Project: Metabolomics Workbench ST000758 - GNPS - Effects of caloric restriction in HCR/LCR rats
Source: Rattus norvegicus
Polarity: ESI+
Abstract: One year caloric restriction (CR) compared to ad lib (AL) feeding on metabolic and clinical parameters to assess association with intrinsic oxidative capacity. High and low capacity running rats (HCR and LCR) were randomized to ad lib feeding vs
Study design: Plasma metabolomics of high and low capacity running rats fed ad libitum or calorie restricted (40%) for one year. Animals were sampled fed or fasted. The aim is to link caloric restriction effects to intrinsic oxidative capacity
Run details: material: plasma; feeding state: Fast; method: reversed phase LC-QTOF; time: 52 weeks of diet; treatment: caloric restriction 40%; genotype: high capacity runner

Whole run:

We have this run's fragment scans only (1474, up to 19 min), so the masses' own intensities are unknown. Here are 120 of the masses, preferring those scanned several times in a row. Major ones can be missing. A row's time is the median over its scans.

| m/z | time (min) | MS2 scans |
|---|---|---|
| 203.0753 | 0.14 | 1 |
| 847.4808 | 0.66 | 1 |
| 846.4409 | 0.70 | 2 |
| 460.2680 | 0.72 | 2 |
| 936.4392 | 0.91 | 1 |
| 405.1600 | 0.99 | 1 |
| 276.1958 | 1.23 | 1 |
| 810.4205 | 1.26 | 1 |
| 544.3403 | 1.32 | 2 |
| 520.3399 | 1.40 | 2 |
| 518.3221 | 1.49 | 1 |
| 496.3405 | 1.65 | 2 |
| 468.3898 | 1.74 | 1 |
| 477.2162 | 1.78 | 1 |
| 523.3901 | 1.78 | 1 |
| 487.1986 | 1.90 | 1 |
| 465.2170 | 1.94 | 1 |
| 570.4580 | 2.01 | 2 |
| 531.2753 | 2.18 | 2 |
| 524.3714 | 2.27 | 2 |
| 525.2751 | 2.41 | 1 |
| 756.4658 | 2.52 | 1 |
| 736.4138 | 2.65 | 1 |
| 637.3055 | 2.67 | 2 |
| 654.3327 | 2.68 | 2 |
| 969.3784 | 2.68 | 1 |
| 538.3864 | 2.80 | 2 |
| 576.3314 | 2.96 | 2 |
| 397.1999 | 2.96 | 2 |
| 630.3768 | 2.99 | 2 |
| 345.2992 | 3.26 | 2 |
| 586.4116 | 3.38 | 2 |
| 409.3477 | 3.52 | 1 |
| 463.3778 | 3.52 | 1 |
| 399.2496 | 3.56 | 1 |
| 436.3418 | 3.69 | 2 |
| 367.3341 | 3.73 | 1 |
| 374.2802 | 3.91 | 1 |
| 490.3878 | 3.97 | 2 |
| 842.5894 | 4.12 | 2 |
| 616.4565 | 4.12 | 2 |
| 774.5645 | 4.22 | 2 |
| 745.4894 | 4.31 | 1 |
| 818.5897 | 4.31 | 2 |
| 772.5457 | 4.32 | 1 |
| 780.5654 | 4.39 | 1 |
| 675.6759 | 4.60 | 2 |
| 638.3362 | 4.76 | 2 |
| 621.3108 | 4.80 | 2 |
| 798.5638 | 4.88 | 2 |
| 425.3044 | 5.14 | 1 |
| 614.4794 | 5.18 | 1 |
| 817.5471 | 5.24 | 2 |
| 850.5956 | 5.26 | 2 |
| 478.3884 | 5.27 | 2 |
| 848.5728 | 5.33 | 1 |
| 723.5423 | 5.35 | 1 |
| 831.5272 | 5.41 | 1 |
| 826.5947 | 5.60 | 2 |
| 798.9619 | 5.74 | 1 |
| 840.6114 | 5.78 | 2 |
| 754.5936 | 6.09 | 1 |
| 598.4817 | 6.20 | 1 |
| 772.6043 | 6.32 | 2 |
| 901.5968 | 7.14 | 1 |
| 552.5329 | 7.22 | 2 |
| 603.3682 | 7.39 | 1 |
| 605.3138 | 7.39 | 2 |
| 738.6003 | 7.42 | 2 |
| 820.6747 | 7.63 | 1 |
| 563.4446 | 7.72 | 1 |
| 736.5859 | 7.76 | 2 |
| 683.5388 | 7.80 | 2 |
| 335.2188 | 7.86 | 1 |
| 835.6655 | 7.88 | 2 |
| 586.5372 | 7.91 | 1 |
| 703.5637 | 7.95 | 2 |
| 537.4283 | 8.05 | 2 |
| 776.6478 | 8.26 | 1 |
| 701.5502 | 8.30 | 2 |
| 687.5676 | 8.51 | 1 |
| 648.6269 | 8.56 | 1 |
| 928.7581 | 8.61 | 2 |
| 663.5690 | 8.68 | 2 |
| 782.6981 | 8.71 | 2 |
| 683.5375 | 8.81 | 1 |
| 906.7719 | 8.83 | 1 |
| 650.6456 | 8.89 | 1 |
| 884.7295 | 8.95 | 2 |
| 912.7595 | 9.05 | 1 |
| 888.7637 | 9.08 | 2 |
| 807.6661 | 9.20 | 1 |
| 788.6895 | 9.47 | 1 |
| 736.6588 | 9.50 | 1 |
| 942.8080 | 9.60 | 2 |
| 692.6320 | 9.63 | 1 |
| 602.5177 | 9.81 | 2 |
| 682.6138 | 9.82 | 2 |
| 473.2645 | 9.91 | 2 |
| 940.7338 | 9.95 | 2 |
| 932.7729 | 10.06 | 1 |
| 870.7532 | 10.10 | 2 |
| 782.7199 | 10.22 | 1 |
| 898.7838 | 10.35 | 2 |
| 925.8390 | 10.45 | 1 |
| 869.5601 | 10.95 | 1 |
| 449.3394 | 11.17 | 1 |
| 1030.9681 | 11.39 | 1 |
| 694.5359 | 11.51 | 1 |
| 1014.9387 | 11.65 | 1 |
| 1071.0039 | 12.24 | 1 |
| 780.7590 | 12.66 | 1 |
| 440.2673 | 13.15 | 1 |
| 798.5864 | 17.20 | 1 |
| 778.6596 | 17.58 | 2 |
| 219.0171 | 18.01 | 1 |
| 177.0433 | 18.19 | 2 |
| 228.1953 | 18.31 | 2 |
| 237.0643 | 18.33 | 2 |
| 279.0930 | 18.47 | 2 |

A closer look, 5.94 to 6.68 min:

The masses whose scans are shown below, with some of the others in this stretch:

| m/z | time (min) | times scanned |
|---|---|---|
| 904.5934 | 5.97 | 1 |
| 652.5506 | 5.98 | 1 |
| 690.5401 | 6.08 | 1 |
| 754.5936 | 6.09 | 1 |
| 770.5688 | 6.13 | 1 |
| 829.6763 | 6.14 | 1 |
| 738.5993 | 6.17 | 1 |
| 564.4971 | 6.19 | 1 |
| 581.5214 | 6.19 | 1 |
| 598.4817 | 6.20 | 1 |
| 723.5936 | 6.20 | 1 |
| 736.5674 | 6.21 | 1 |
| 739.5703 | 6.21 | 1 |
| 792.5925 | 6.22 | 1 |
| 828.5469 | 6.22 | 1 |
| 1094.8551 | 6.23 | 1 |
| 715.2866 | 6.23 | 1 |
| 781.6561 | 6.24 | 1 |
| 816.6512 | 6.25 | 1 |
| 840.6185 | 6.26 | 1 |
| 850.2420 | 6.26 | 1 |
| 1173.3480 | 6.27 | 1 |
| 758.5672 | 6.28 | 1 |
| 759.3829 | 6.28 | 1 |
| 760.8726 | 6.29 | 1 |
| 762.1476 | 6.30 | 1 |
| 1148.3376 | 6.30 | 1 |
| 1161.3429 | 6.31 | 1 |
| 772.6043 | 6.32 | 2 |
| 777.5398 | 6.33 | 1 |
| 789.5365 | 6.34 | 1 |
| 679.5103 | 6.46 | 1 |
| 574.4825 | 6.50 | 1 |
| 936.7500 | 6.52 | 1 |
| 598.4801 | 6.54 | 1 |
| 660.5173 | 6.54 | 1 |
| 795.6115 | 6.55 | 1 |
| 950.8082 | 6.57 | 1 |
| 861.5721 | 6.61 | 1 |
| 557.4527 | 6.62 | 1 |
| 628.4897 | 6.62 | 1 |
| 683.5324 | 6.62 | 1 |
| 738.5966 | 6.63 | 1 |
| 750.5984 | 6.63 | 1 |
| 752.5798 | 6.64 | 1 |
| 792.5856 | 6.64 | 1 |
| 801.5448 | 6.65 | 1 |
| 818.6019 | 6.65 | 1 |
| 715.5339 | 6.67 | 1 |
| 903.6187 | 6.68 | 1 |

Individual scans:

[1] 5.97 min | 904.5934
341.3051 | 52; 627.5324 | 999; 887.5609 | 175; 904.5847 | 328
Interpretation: Likely formula C47H83O13P ([M+NH4]+, ion C47H87NO13P+). Likely class: Glycerophospholipids.
Assigned peaks: m/z 341.3051 C21H41O3+; m/z 627.5324 C41H71O4+; m/z 887.5609 C47H84O13P+ loss of NH3; m/z 904.5847 C47H87NO13P+ precursor

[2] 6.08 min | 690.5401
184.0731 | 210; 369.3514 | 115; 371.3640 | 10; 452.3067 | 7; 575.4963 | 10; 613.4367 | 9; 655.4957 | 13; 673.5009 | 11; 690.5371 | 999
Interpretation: [M+H]+ of PC O-30:1, C38H76NO7P (rule-based lipid annotation).
Assigned peaks: m/z 184.0731 C5H15NO4P+; m/z 369.3514 C27H45+; m/z 690.5371 C38H77NO7P+ precursor

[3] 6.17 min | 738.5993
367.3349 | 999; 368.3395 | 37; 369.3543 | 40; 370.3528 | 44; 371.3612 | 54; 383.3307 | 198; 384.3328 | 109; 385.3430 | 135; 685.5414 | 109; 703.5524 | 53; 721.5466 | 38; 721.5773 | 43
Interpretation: Best ion formula, uncertain: C47H80NO5+.
Assigned peaks: m/z 367.3349 C27H43+; m/z 369.3543 C27H45+; m/z 383.3307 C27H43O+; m/z 721.5773 C47H77O5+ loss of NH3
Possible structures for C47H76O5 [M+NH4]+ (probability): 0.22 CCCCCC(O)C=CC1C(=O)CC(O)C1CC=CCCCC(=O)OC1CCC2(C)C(=CCC3C2CCC2(C)C(C(C)CCCC(C)C)CCC32)C1; 0.78 not listed

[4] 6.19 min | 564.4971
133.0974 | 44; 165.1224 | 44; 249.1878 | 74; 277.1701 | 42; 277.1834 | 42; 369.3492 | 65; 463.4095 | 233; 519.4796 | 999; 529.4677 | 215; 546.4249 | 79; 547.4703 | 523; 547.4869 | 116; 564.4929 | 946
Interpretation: Losses from the precursor: NH3 to 547.4703, CH3NO to 519.4796.

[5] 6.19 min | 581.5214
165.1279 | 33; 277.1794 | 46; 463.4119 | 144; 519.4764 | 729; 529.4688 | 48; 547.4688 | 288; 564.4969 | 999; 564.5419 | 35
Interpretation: Losses from the precursor: NH3 to 564.4969. Tentative formulas, best first: C35H69N2O4+, score 0.75; C33H70N2NaO4+, score 0.12. Assuming C35H69N2O4+: peaks explained: 564.4969 C35H66NO4+, 519.4764 C34H63O3+, 277.1794 C17H25O3+.

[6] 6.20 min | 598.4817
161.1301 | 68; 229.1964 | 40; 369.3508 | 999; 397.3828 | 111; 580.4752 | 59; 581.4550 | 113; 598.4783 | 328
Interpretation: A weak lead: CE 11:3;O2, C38H60O4, [M+NH4]+.
Assigned peaks: m/z 229.1964 C17H25+; m/z 369.3508 C27H45+; m/z 397.3828 C29H49+; m/z 580.4752 C38H62NO3+ loss of H2O; m/z 581.4550 C38H61O4+ loss of NH3; m/z 598.4783 C38H64NO4+ precursor

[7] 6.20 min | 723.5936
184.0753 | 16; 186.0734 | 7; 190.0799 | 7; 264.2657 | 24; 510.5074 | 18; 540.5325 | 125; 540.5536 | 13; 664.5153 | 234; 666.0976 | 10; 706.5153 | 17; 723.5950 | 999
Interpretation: Best ion formula, uncertain: C45H79N4OS+. A better scan would help confirm this.

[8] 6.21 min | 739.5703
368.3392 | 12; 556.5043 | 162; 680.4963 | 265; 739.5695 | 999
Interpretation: Likely formula C40H81N2O6P ([M+Na]+, ion C40H81N2NaO6P+).
Assigned peaks: m/z 680.4963 C37H72NNaO6P+ loss of C3H9N; m/z 739.5695 C40H81N2NaO6P+ precursor

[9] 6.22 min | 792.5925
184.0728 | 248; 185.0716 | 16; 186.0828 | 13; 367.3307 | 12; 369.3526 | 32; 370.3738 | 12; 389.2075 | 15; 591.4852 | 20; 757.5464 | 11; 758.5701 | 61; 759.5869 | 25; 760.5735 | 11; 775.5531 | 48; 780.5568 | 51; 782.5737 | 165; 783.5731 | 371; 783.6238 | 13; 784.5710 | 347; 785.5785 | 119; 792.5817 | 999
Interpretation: ether phosphatidylcholine; PC O-38:6; C46H82NO7P; [M+H]+.
Assigned peaks: m/z 184.0728 C5H15NO4P+; m/z 369.3526 C27H45+

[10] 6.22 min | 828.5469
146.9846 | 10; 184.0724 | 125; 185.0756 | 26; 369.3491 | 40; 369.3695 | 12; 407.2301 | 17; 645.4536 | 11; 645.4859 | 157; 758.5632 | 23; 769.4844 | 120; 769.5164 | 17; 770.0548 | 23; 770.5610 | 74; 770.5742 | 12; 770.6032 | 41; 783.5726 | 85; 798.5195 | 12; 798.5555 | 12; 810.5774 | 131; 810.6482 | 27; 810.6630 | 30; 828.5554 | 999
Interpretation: Best ion formula, uncertain: C46H80NNaO8P+. A better scan would help confirm this.

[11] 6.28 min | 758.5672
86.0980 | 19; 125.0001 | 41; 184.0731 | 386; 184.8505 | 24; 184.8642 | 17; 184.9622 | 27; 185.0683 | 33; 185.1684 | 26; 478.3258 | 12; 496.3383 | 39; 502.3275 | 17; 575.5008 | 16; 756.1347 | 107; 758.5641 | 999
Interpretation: PC 34:2, C42H80NO8P, [M+H]+; phosphatidylcholine by its class-specific fragments.
Assigned peaks: m/z 125.0001 C2H6O4P+; m/z 184.0731 C5H15NO4P+; m/z 496.3383 C24H51NO7P+; m/z 502.3275 C26H49NO6P+; m/z 758.5641 C42H81NO8P+ precursor

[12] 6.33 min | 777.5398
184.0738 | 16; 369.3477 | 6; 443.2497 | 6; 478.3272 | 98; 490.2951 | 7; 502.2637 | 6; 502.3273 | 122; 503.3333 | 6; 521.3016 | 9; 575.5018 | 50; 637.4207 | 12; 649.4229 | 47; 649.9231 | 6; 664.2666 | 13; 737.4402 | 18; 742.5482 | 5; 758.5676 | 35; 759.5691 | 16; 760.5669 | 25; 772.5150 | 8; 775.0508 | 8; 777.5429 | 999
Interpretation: Best ion formula, uncertain: C43H79NaO8P+. This ion alone may not settle the call.

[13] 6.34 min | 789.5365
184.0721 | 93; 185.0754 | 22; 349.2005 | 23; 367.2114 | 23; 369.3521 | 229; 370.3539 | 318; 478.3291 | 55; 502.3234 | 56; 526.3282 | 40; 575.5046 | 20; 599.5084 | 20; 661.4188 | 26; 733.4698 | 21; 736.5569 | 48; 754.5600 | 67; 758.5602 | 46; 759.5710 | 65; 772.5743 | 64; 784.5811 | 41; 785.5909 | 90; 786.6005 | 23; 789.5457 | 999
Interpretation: A weak lead: PS 35:3, C41H74NO10P, [M+NH4]+.
Assigned peaks: m/z 349.2005 C20H29O5+; m/z 367.2114 C20H31O6+; m/z 369.3521 C27H45+; m/z 478.3291 C24H49NO6P+; m/z 526.3282 C28H49NO6P+; m/z 661.4188 C33H62N2O9P+; m/z 789.5457 C41H78N2O10P+ precursor

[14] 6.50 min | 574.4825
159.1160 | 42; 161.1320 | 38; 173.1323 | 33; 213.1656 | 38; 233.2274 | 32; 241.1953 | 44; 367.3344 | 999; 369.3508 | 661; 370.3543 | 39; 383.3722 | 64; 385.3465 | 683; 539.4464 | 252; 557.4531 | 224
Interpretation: Likely formula C36H60O4 ([M+NH4]+, ion C36H64NO4+). Likely class: Steroids and steroid derivatives.
Assigned peaks: m/z 241.1953 C18H25+; m/z 367.3344 C27H43+; m/z 369.3508 C27H45+; m/z 385.3465 C27H45O+; m/z 539.4464 C36H59O3+ loss of H2O + NH3
Possible structures for C36H60O4 [M+NH4]+ (probability): 0.47 CC(C)CCCC(C)C1CCC2C3CC=C4CC(OC(=O)CCCCCCCC(=O)O)CCC4(C)C3CCC12C; 0.04 CC(C)CCCC(C)C1CCC2C3CC=C4CC(O)(OCCCCCC(=O)CCC=O)CCC4(C)C3CCC12C; 0.03 COC(=O)CC(CC(C)C)C(=O)OC1CCC2(C)C(=CCC3C2CCC2(C)C(C(C)CCCC(C)C)CCC32)C1; 0.46 not listed

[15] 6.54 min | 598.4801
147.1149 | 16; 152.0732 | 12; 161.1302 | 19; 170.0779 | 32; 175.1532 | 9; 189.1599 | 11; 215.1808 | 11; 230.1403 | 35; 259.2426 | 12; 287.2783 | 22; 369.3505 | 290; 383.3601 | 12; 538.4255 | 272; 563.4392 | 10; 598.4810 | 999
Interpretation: Best ion formula, uncertain: C38H64NO4+. This ion alone may not settle the call.
Assigned peaks: m/z 230.1403 C11H20NO4+; m/z 259.2426 C19H31+; m/z 369.3505 C27H45+; m/z 538.4255 C35H56NO3+ loss of C3H8O; m/z 598.4810 C38H64NO4+ precursor

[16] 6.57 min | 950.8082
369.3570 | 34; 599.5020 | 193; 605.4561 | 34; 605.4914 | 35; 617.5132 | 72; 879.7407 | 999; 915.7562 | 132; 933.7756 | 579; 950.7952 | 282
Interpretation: Best ion formula, uncertain: C57H108NO9+.
Assigned peaks: m/z 617.5132 C39H69O5+; m/z 879.7407 C57H99O6+; m/z 933.7756 C57H105O9+ loss of NH3; m/z 950.7952 C57H108NO9+ precursor

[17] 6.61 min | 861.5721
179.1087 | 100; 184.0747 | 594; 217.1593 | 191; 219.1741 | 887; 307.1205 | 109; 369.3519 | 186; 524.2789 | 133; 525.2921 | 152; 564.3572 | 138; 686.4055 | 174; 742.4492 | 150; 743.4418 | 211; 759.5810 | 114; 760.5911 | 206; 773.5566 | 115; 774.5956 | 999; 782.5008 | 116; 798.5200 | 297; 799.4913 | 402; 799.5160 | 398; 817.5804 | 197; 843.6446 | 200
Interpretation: Best ion formula, uncertain: C48H82N2O9P+.
Assigned peaks: m/z 184.0747 C5H15NO4P+; m/z 217.1593 C15H21O+; m/z 219.1741 C15H23O+; m/z 307.1205 C15H20N2O3P+; m/z 369.3519 C27H45+; m/z 524.2789 C27H43NO7P+; m/z 525.2921 C23H46N2O9P+; m/z 686.4055 C38H59N2O7P+•; m/z 760.5911 C45H81N2O5P+•; m/z 782.5008 C45H71N2O7P+•; m/z 798.5200 C47H75O8P+•; m/z 799.5160 C46H74NO8P+•

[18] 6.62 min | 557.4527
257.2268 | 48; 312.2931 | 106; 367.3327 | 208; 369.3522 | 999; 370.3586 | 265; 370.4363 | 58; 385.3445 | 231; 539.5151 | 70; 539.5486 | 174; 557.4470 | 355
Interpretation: Best ion formula, uncertain: C36H61O4+. Likely class: Steroids and steroid derivatives. A better scan would help confirm this.
Assigned peaks: m/z 257.2268 C19H29+; m/z 369.3522 C27H45+; m/z 370.3586 C27H46+•

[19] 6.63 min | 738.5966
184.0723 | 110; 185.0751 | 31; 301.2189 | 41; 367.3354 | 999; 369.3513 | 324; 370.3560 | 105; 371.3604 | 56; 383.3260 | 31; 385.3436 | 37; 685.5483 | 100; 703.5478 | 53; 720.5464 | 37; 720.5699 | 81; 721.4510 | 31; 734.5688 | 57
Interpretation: Best ion formula, uncertain: C47H80NO5+.
Assigned peaks: m/z 367.3354 C27H43+; m/z 369.3513 C27H45+
Possible structures for C47H76O5 [M+NH4]+ (probability): 0.22 CCCCCC(O)C=CC1C(=O)CC(O)C1CC=CCCCC(=O)OC1CCC2(C)C(=CCC3C2CCC2(C)C(C(C)CCCC(C)C)CCC32)C1; 0.78 not listed

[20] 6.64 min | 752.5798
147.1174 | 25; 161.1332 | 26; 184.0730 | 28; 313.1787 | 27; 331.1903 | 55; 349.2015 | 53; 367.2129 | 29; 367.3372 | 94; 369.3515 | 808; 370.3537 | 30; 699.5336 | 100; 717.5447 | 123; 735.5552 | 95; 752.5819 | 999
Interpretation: Likely formula C47H74O6 ([M+NH4]+, ion C47H78NO6+).
Assigned peaks: m/z 331.1903 C20H27O4+; m/z 349.2015 C20H29O5+; m/z 367.3372 C27H43+; m/z 369.3515 C27H45+; m/z 699.5336 C47H71O4+ loss of 2 H2O + NH3; m/z 717.5447 C47H73O5+ loss of H2O + NH3; m/z 735.5552 C47H75O6+ loss of NH3; m/z 752.5819 C47H78NO6+ precursor

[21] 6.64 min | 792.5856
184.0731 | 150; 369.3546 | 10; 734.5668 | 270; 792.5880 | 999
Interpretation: ether phosphatidylcholine; PC O-38:6; C46H82NO7P; [M+H]+.
Assigned peaks: m/z 184.0731 C5H15NO4P+; m/z 734.5668 C44H79O6P+•; m/z 792.5880 C46H83NO7P+ precursor

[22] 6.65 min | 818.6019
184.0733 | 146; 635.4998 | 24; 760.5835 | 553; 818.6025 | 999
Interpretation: Best ion formula, uncertain: C48H85NO7P+. A better scan would help confirm this.

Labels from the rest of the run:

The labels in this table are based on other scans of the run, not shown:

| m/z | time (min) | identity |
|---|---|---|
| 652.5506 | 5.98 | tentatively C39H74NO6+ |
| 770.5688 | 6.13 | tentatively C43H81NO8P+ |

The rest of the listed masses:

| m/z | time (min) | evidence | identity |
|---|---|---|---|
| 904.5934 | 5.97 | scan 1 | probably C47H83O13P [M+NH4]+ |
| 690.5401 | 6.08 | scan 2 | PC O-30:1, C38H76NO7P [M+H]+ |
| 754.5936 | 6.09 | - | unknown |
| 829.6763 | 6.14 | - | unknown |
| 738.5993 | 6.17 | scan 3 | tentatively C47H80NO5+ |
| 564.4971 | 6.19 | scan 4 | unknown |
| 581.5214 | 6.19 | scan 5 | unknown |
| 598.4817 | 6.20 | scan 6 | tentatively CE 11:3;O2, C38H60O4 [M+NH4]+ |
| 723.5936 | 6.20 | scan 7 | tentatively C45H79N4OS+ |
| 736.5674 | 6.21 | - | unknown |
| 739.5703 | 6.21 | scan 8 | probably C40H81N2O6P [M+Na]+ |
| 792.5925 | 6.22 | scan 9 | PC O-38:6, C46H82NO7P [M+H]+ |
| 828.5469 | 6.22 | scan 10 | tentatively C46H80NNaO8P+ |
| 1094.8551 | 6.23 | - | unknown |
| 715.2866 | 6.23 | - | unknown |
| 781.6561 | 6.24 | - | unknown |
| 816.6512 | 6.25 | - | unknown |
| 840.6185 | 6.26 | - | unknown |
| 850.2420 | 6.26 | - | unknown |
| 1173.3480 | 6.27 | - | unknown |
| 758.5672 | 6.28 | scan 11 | PC 34:2, C42H80NO8P [M+H]+ |
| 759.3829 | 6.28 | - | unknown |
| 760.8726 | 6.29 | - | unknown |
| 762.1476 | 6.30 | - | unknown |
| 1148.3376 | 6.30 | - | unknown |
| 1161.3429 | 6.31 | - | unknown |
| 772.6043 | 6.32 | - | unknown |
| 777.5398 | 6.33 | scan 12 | tentatively C43H79NaO8P+ |
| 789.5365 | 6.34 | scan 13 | tentatively PS 35:3, C41H74NO10P [M+NH4]+ |
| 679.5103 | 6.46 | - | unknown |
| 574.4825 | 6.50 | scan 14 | probably C36H60O4 [M+NH4]+ |
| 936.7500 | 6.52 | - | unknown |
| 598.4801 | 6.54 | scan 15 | tentatively C38H64NO4+ |
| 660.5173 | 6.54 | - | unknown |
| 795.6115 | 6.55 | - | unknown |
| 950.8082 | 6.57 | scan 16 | tentatively C57H108NO9+ |
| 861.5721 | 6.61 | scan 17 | tentatively C48H82N2O9P+ |
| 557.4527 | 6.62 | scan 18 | tentatively C36H61O4+ |
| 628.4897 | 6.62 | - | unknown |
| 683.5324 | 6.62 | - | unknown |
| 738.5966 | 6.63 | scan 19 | tentatively C47H80NO5+ |
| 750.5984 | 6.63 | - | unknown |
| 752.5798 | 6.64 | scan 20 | probably C47H74O6 [M+NH4]+ |
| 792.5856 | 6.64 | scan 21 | PC O-38:6, C46H82NO7P [M+H]+ |
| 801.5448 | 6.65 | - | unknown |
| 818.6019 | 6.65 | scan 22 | tentatively C48H85NO7P+ |
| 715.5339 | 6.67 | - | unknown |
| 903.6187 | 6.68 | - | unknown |